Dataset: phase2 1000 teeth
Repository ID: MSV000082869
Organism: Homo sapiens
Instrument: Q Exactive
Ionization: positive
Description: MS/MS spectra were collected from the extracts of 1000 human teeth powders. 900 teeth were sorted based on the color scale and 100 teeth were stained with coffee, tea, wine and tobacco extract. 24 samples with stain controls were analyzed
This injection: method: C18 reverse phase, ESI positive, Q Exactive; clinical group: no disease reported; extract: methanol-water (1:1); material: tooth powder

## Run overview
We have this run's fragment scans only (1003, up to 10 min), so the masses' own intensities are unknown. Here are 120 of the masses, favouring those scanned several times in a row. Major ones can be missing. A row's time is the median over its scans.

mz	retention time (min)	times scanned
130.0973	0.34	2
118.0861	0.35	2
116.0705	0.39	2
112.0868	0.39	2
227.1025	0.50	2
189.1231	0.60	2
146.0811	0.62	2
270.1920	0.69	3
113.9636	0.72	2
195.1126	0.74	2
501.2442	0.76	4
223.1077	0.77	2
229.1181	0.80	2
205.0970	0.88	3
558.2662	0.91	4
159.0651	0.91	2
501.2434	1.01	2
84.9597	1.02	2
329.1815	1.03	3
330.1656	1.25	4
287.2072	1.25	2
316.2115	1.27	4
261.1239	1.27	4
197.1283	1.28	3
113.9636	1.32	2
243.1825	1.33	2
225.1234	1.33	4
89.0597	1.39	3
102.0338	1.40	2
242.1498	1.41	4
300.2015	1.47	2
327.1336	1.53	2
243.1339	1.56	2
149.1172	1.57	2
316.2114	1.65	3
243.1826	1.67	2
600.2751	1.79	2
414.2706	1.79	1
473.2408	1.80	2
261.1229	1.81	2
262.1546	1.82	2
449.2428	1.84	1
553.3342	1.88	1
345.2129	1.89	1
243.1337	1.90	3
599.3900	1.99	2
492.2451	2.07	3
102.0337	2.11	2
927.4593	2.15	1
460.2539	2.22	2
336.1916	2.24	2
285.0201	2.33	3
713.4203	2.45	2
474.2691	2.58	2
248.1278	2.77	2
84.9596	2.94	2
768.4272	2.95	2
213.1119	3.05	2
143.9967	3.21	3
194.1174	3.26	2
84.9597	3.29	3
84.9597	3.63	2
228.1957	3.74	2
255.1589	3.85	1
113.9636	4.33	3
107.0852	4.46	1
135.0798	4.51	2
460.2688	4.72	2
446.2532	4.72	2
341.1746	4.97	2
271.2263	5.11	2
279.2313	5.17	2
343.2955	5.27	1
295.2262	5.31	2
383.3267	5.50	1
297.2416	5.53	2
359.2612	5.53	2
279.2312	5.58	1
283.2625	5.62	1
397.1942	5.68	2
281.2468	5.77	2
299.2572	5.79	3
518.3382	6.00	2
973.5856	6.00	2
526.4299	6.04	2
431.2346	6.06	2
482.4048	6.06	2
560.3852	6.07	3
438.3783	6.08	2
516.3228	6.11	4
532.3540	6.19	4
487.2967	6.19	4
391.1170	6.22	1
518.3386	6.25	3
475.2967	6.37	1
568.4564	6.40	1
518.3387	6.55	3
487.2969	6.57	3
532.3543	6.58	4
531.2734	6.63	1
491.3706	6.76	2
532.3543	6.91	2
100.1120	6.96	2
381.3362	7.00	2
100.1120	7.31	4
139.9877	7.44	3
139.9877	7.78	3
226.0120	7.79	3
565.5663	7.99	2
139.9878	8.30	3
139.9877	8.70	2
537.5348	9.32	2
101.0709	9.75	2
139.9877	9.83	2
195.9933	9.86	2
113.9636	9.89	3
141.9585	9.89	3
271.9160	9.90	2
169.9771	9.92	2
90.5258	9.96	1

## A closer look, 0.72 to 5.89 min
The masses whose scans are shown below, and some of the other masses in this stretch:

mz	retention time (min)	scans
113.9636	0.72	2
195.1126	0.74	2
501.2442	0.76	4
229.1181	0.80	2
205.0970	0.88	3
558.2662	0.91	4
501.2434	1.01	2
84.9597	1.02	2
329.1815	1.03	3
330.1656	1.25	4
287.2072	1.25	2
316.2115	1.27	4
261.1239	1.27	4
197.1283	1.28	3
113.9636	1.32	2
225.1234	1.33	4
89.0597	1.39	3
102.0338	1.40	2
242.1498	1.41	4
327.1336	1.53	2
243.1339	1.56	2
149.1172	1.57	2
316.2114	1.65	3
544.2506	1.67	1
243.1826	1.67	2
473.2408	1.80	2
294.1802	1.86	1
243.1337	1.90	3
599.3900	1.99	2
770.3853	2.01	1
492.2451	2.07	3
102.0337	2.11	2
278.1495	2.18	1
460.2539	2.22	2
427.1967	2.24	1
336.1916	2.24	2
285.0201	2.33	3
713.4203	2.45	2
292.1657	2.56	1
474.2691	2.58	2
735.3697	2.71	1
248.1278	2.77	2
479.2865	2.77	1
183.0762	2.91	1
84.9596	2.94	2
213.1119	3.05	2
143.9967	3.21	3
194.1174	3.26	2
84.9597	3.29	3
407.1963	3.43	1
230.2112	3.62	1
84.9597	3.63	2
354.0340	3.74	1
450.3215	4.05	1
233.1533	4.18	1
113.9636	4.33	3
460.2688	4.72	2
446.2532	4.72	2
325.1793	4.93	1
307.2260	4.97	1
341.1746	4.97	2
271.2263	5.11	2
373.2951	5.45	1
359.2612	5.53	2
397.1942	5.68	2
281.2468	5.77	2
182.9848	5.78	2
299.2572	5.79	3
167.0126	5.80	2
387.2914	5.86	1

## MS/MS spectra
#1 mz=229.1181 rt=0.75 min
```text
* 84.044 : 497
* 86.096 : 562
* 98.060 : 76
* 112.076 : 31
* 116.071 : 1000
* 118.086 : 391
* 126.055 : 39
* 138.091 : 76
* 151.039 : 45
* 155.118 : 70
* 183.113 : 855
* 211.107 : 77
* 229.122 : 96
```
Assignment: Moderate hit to Pyroglutamylvaline, C(=O)(NC(C(=O)O)C(C)C)C1CCC(=O)N1; C10H16N2O4 as [M+H]+. The formula is firmer than the structure. (Organic acids and derivatives / Carboxylic acids and derivatives).
Peak formulas, by exact mass: 211.107: C10H15N2O3+ loss of H2O; 183.113: C9H15N2O2+ loss of CH2O2; 155.118: C8H15N2O+ loss of C2H2O3; 138.091: C8H12NO+ loss of C2H5NO3; 118.086: C5H12NO2+; 116.071: C5H10NO2+; 86.096: C5H12N+; 84.044: C4H6NO+

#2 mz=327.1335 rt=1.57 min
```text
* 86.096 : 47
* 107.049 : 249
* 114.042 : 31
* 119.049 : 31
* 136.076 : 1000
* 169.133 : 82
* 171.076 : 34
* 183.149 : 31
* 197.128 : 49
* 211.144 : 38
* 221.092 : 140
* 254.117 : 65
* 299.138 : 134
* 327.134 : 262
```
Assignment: Ion formula C18H19N2O4+; adduct and structure open. Estimated probability 1.00. Class: Carboxylic acids and derivatives.
Peak formulas, by exact mass: 327.134: C18H19N2O4+ precursor; 299.138: C17H19N2O3+ loss of CO; 254.117: C16H16NO2+ loss of C2H3NO2; 221.092: C11H13N2O3+; 136.076: C8H10NO+; 107.049: C7H7O+; 86.096: C5H12N+

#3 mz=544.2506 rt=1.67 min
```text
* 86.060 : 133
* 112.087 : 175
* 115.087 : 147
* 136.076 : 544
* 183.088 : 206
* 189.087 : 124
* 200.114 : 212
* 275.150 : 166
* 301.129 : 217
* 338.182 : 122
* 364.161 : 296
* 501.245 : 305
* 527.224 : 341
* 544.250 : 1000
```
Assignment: C25H34N7O7+; most likely C25H33N7O7 as [M+H]+. No structure assigned. Estimated probability 0.99.
Ranked candidates for C25H33N7O7 [M+H]+: 15% N=C(N)NCCCC(NC(N)=O)C(=O)NC(Cc1ccc(O)cc1)C(=O)NC(Cc1ccc(O)cc1)C(=O)O (in silico); 85% not listed
Peak formulas, by exact mass: 544.250: C25H34N7O7+ precursor; 527.224: C25H31N6O7+ loss of NH3; 501.245: C24H33N6O6+ loss of HNCO; 364.161: C16H22N5O5+; 338.182: C15H24N5O4+; 200.114: C7H14N5O2+; 189.087: C7H13N2O4+; 183.088: C7H11N4O2+; 136.076: C8H10NO+; 115.087: C5H11N2O+; 112.087: C5H10N3+; 86.060: C4H8NO+

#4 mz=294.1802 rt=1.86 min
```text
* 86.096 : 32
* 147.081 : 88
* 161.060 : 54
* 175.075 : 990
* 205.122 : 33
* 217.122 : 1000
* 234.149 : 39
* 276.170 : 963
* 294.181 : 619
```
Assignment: Level 4: C15H24N3O3+.
Peak formulas, by exact mass: 294.181: C15H24N3O3+ precursor; 276.170: C15H22N3O2+ loss of H2O; 217.122: C14H17O2+ loss of CH7N3O; 175.075: C11H11O2+; 161.060: C10H9O2+; 147.081: C10H11O+

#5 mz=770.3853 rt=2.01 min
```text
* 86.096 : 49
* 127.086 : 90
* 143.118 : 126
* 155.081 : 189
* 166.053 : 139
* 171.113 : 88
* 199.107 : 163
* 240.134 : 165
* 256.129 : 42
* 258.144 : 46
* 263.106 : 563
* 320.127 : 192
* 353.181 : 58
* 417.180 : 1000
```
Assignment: By mass alone: 171.113 C8H15N2O2+, 155.081 C7H11N2O2+, 143.118 C7H15N2O+, 127.086 C6H11N2O+.

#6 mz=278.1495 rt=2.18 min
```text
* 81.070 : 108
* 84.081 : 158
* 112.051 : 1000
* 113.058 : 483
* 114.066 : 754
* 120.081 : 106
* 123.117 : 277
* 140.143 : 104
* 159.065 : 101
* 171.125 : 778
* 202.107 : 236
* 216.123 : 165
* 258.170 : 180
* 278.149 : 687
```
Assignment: Ion formula probably C14H20N3O3+. Estimated probability 0.57.
Peak formulas, by exact mass: 278.149: C14H20N3O3+ precursor; 123.117: C9H15+; 120.081: C8H10N+; 114.066: C4H8N3O+; 112.051: C4H6N3O+; 84.081: C5H10N+; 81.070: C6H9+

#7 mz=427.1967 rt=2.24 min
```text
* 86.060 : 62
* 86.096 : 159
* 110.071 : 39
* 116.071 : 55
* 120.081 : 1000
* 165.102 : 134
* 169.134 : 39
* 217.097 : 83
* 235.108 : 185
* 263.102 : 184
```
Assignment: C22H27N4O5+; most likely C22H26N4O5 as [M+H]+. No structure assigned. Estimated probability 0.97.
Ranked candidates for C22H26N4O5 [M+H]+: 17% NC(=O)C(Cc1ccccc1)NC(=O)C(CC(=O)O)NC(=O)C(N)Cc1ccccc1 (in silico); 83% not listed
Peak formulas, by exact mass: 263.102: C13H15N2O4+; 235.108: C12H15N2O3+; 217.097: C12H13N2O2+; 165.102: C9H13N2O+; 120.081: C8H10N+; 116.071: C5H10NO2+; 86.096: C5H12N+; 86.060: C4H8NO+

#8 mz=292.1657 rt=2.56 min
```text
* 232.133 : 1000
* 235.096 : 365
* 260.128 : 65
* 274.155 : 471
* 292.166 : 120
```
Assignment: Ion formula probably C15H22N3O3+. Estimated probability 0.51.
Peak formulas, by exact mass: 292.166: C15H22N3O3+ precursor; 274.155: C15H20N3O2+ loss of H2O; 232.133: C14H18NO2+ loss of CH4N2O

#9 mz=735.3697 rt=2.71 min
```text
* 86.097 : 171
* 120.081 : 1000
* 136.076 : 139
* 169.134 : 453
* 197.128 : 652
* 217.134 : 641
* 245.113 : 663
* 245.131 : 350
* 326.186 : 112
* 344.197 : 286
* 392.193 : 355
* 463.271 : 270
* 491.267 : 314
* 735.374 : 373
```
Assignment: C38H51N6O9+; most likely C38H50N6O9 as [M+H]+. No structure assigned. Estimated probability 0.98. Class: Carboxylic acids and derivatives.
Ranked candidates for C38H50N6O9 [M+H]+: 18% CC(C)C(N)C(=O)N1CCCC1C(=O)NC(Cc1ccccc1)C(=O)NC(Cc1ccccc1)C(=O)N1CCCC1C(=O)NC(CCC(=O)O)C(=O)O (in silico); 82% not listed
Peak formulas, by exact mass: 735.374: C38H51N6O9+ precursor; 344.197: C19H26N3O3+; 326.186: C19H24N3O2+; 245.113: C10H17N2O5+; 217.134: C13H17N2O+; 197.128: C10H17N2O2+; 169.134: C9H17N2O+; 136.076: C8H10NO+; 120.081: C8H10N+; 86.097: C5H12N+

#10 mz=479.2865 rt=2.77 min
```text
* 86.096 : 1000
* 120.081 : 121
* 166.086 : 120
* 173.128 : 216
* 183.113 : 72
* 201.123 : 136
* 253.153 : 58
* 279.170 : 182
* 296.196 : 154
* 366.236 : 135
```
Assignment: C24H39N4O6+; most likely C24H38N4O6 as [M+H]+. No structure assigned. Estimated probability 0.97. Class: Polypeptides.
Peak formulas, by exact mass: 296.196: C15H26N3O3+; 279.170: C15H23N2O3+; 201.123: C9H17N2O3+; 183.113: C9H15N2O2+; 173.128: C8H17N2O2+; 166.086: C9H12NO2+; 120.081: C8H10N+; 86.096: C5H12N+

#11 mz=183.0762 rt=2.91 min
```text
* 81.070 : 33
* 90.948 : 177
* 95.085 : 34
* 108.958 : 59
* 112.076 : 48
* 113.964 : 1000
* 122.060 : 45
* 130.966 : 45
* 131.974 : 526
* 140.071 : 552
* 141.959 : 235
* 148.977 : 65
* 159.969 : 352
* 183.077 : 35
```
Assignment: Mass differences fit HNCO to 140.071. By mass alone: 140.071 C7H10NO2+.

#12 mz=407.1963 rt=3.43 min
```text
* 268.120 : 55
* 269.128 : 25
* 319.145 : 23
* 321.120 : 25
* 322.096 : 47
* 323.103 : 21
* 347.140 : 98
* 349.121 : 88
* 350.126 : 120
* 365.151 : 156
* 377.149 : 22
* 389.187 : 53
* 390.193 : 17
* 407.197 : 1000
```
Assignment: Ion formula C24H27N2O4+; adduct and structure open. Estimated probability 0.98.
Peak formulas, by exact mass: 407.197: C24H27N2O4+ precursor; 389.187: C24H25N2O3+ loss of H2O; 377.149: C22H21N2O4+ loss of C2H6; 365.151: C21H21N2O4+ loss of C3H6; 350.126: C20H18N2O4+•; 347.140: C21H19N2O3+ loss of C3H8O; 323.103: C18H15N2O4+ loss of C6H12; 322.096: C18H14N2O4+•; 319.145: C20H19N2O2+ loss of C4H8O2; 269.128: C16H17N2O2+; 268.120: C16H16N2O2+•

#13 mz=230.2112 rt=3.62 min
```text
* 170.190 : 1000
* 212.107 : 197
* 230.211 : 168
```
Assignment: C13H28NO2+; most likely C13H27NO2 as [M+H]+. No structure assigned. Estimated probability 0.96. Class: Carboxylic acids and derivatives.
Peak formulas, by exact mass: 230.211: C13H28NO2+ precursor; 170.190: C11H24N+ loss of C2H4O2

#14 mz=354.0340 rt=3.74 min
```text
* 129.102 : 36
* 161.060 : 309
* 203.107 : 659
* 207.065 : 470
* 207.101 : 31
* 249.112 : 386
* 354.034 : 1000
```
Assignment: Ion formula probably C15H13N3NaO2S2+. This ion alone may not settle the call.

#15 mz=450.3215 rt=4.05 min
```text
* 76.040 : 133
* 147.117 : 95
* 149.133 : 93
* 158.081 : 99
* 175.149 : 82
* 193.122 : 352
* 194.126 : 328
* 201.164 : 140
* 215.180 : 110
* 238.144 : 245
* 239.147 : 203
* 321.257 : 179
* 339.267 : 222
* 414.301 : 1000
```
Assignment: Glycoursodeoxycholic acid, CC(CCC(=O)NCC(=O)O)C1CCC2C3C(O)CC4CC(O)CCC4(C)C3CCC12C or a close isomer (C26H43NO5, [M+H]+). Estimated probability 0.93. Class: Steroids and steroid derivatives.
Peak formulas, by exact mass: 414.301: C26H40NO3+ loss of 2 H2O; 339.267: C24H35O+; 321.257: C24H33+; 238.144: C13H20NO3+; 215.180: C16H23+; 201.164: C15H21+; 193.122: C12H17O2+; 175.149: C13H19+; 158.081: C7H12NO3+; 149.133: C11H17+; 147.117: C11H15+; 76.040: C2H6NO2+

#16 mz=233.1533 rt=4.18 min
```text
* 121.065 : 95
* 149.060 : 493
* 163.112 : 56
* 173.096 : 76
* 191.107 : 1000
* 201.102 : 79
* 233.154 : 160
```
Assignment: Ion formula C15H21O2+; adduct and structure open. Estimated probability 1.00.
Peak formulas, by exact mass: 233.154: C15H21O2+ precursor; 191.107: C12H15O2+ loss of C3H6; 173.096: C12H13O+ loss of C3H8O; 163.112: C11H15O+ loss of C4H6O; 149.060: C9H9O2+ loss of C6H12; 121.065: C8H9O+

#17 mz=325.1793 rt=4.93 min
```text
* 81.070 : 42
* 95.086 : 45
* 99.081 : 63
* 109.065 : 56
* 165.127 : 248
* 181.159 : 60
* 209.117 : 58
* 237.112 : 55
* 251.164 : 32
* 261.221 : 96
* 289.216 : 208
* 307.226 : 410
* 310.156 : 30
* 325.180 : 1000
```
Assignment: Ion formula probably C21H25O3+.

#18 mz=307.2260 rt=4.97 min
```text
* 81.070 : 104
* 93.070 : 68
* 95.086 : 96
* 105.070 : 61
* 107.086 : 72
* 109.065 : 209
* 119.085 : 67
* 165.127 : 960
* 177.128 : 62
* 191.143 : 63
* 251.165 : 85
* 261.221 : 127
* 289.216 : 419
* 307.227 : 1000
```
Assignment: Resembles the [M+H-H2O]+ spectrum of FA 18:3;O (m/z 277.2162); the precursor differs by +CH2O. (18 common, 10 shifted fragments) That gives C19H31O3+. The link is tentative.
Peak formulas, by exact mass: 307.227: C19H31O3+ precursor; 289.216: C19H29O2+ loss of H2O; 261.221: C18H29O+ loss of CH2O2; 251.165: C15H23O3+ loss of C4H8; 191.143: C13H19O+; 177.128: C12H17O+; 165.127: C11H17O+; 119.085: C9H11+; 109.065: C7H9O+; 107.086: C8H11+; 105.070: C8H9+; 95.086: C7H11+; 93.070: C7H9+; 81.070: C6H9+

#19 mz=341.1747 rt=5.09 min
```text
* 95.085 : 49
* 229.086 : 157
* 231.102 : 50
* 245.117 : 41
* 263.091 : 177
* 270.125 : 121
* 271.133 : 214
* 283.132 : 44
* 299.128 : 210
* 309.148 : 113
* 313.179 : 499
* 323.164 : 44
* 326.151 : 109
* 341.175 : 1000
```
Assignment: Ion formula C21H25O4+; adduct and structure open. Estimated probability 1.00.
Peak formulas, by exact mass: 341.175: C21H25O4+ precursor; 326.151: C20H22O4+•; 323.164: C21H23O3+ loss of H2O; 313.179: C20H25O3+ loss of CO; 309.148: C20H21O3+ loss of CH4O; 299.128: C18H19O4+ loss of C3H6; 283.132: C18H19O3+ loss of C3H6O; 271.133: C17H19O3+ loss of C4H6O; 270.125: C17H18O3+•; 245.117: C15H17O3+ loss of C6H8O; 231.102: C14H15O3+; 229.086: C14H13O3+; 95.085: C7H11+

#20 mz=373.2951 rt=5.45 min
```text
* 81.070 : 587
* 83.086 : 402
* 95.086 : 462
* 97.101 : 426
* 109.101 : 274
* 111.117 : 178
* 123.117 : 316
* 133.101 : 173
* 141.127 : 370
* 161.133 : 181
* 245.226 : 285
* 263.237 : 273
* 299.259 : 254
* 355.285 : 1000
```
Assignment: A weak lead: MG 18:1;O, C21H40O5, [M+H]+. Estimated probability 0.69.
Peak formulas, by exact mass: 355.285: C21H39O4+ loss of H2O; 299.259: C18H35O3+ loss of C3H6O2; 263.237: C18H31O+; 245.226: C18H29+; 161.133: C12H17+; 141.127: C9H17O+; 133.101: C10H13+; 123.117: C9H15+; 111.117: C8H15+; 109.101: C8H13+; 97.101: C7H13+; 95.086: C7H11+; 83.086: C6H11+; 81.070: C6H9+

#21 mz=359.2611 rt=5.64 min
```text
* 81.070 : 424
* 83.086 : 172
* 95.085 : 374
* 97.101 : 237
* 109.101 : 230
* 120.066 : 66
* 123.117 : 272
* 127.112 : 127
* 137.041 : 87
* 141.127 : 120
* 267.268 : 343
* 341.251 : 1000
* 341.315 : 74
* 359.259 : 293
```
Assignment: Ion formula probably C20H39O3S+. Estimated probability 0.51.
Peak formulas, by exact mass: 359.259: C20H39O3S+ precursor; 341.251: C20H37O2S+ loss of H2O; 267.268: C18H35O+ loss of C2H4O2S; 141.127: C9H17O+; 137.041: C8H9S+; 127.112: C8H15O+; 123.117: C9H15+; 109.101: C8H13+; 97.101: C7H13+; 95.085: C7H11+; 83.086: C6H11+; 81.070: C6H9+

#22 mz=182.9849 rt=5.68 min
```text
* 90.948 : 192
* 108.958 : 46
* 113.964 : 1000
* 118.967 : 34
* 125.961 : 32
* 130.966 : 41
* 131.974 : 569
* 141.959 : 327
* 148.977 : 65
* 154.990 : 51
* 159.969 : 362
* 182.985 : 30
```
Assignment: Likely inorganic or metal-containing ion. Estimated probability 0.80.

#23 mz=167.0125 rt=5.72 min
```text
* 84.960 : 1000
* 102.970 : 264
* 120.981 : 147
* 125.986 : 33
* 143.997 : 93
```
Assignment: Likely inorganic or metal-containing ion. Estimated probability 0.80.

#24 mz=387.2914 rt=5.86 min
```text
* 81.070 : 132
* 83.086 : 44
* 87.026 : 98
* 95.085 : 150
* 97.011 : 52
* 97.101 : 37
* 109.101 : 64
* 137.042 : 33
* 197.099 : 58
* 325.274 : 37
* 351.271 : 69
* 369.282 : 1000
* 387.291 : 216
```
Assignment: Mass differences fit H2O to 369.282. Candidate ion formulas, none certain: C22H43O3S+ 0.83. Top candidate: [M+H]+ of C22H42O3S. Under C22H43O3S+: assigned ions: 369.282 C22H41O2S+, 351.271 C22H39OS+, 197.099 C11H17OS+, 109.101 C8H13+, 97.011 C5H5S+, 95.085 C7H11+, 87.026 C4H7S+, 83.086 C6H11+, 81.070 C6H9+.

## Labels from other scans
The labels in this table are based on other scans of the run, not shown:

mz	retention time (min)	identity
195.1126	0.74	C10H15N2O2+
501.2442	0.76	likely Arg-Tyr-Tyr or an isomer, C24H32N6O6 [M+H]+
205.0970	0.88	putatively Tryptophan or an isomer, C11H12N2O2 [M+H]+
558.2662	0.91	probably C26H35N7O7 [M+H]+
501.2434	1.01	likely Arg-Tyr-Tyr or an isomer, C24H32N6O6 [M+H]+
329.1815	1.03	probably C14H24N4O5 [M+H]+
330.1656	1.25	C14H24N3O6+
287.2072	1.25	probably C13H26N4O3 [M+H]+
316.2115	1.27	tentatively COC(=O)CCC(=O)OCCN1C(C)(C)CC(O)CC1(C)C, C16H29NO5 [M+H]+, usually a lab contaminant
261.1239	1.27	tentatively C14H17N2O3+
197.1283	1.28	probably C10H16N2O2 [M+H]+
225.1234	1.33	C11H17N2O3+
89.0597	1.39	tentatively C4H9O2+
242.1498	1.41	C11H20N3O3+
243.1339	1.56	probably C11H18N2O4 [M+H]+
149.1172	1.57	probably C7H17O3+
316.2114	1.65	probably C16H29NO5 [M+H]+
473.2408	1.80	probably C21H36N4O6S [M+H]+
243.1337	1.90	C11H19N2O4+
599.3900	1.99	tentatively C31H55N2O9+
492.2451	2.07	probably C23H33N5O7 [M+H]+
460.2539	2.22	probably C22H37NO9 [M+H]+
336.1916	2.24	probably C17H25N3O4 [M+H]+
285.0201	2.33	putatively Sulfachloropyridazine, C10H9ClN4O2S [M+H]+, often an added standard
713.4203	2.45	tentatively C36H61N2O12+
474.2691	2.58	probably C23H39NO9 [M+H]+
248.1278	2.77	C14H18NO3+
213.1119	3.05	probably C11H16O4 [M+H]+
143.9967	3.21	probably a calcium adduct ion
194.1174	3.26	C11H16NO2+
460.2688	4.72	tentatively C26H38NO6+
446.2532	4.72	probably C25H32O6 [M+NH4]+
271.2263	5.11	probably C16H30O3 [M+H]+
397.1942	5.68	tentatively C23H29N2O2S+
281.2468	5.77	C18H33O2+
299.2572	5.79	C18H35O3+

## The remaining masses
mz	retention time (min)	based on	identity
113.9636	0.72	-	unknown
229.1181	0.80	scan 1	tentatively Pyroglutamylvaline or an isomer, C10H16N2O4 [M+H]+
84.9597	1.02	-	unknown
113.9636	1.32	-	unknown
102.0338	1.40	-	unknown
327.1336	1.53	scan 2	C18H19N2O4+
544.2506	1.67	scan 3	probably C25H33N7O7 [M+H]+
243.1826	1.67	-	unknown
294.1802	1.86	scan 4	C15H24N3O3+
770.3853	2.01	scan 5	unknown
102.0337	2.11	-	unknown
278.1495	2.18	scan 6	tentatively C14H20N3O3+
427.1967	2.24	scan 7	probably C22H26N4O5 [M+H]+
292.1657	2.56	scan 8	tentatively C15H22N3O3+
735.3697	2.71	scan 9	probably C38H50N6O9 [M+H]+
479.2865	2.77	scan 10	probably C24H38N4O6 [M+H]+
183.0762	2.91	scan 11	unknown
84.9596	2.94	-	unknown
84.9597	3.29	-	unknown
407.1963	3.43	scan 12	C24H27N2O4+
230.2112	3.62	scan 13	probably C13H27NO2 [M+H]+
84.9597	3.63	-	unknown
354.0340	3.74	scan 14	tentatively C15H13N3NaO2S2+
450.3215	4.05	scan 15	Glycoursodeoxycholic acid or an isomer, C26H43NO5 [M+H]+
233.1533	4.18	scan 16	C15H21O2+
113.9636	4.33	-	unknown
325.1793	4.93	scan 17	tentatively C21H25O3+
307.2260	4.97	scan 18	C19H31O3+
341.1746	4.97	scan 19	C21H25O4+
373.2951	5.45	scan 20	tentatively MG 18:1;O, C21H40O5 [M+H]+
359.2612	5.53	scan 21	tentatively C20H39O3S+
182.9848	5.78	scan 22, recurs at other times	probably an inorganic or metal-containing ion (perhaps background, or a peak's tail)
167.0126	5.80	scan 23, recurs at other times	probably an inorganic or metal-containing ion (perhaps background, or a peak's tail)
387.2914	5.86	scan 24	unknown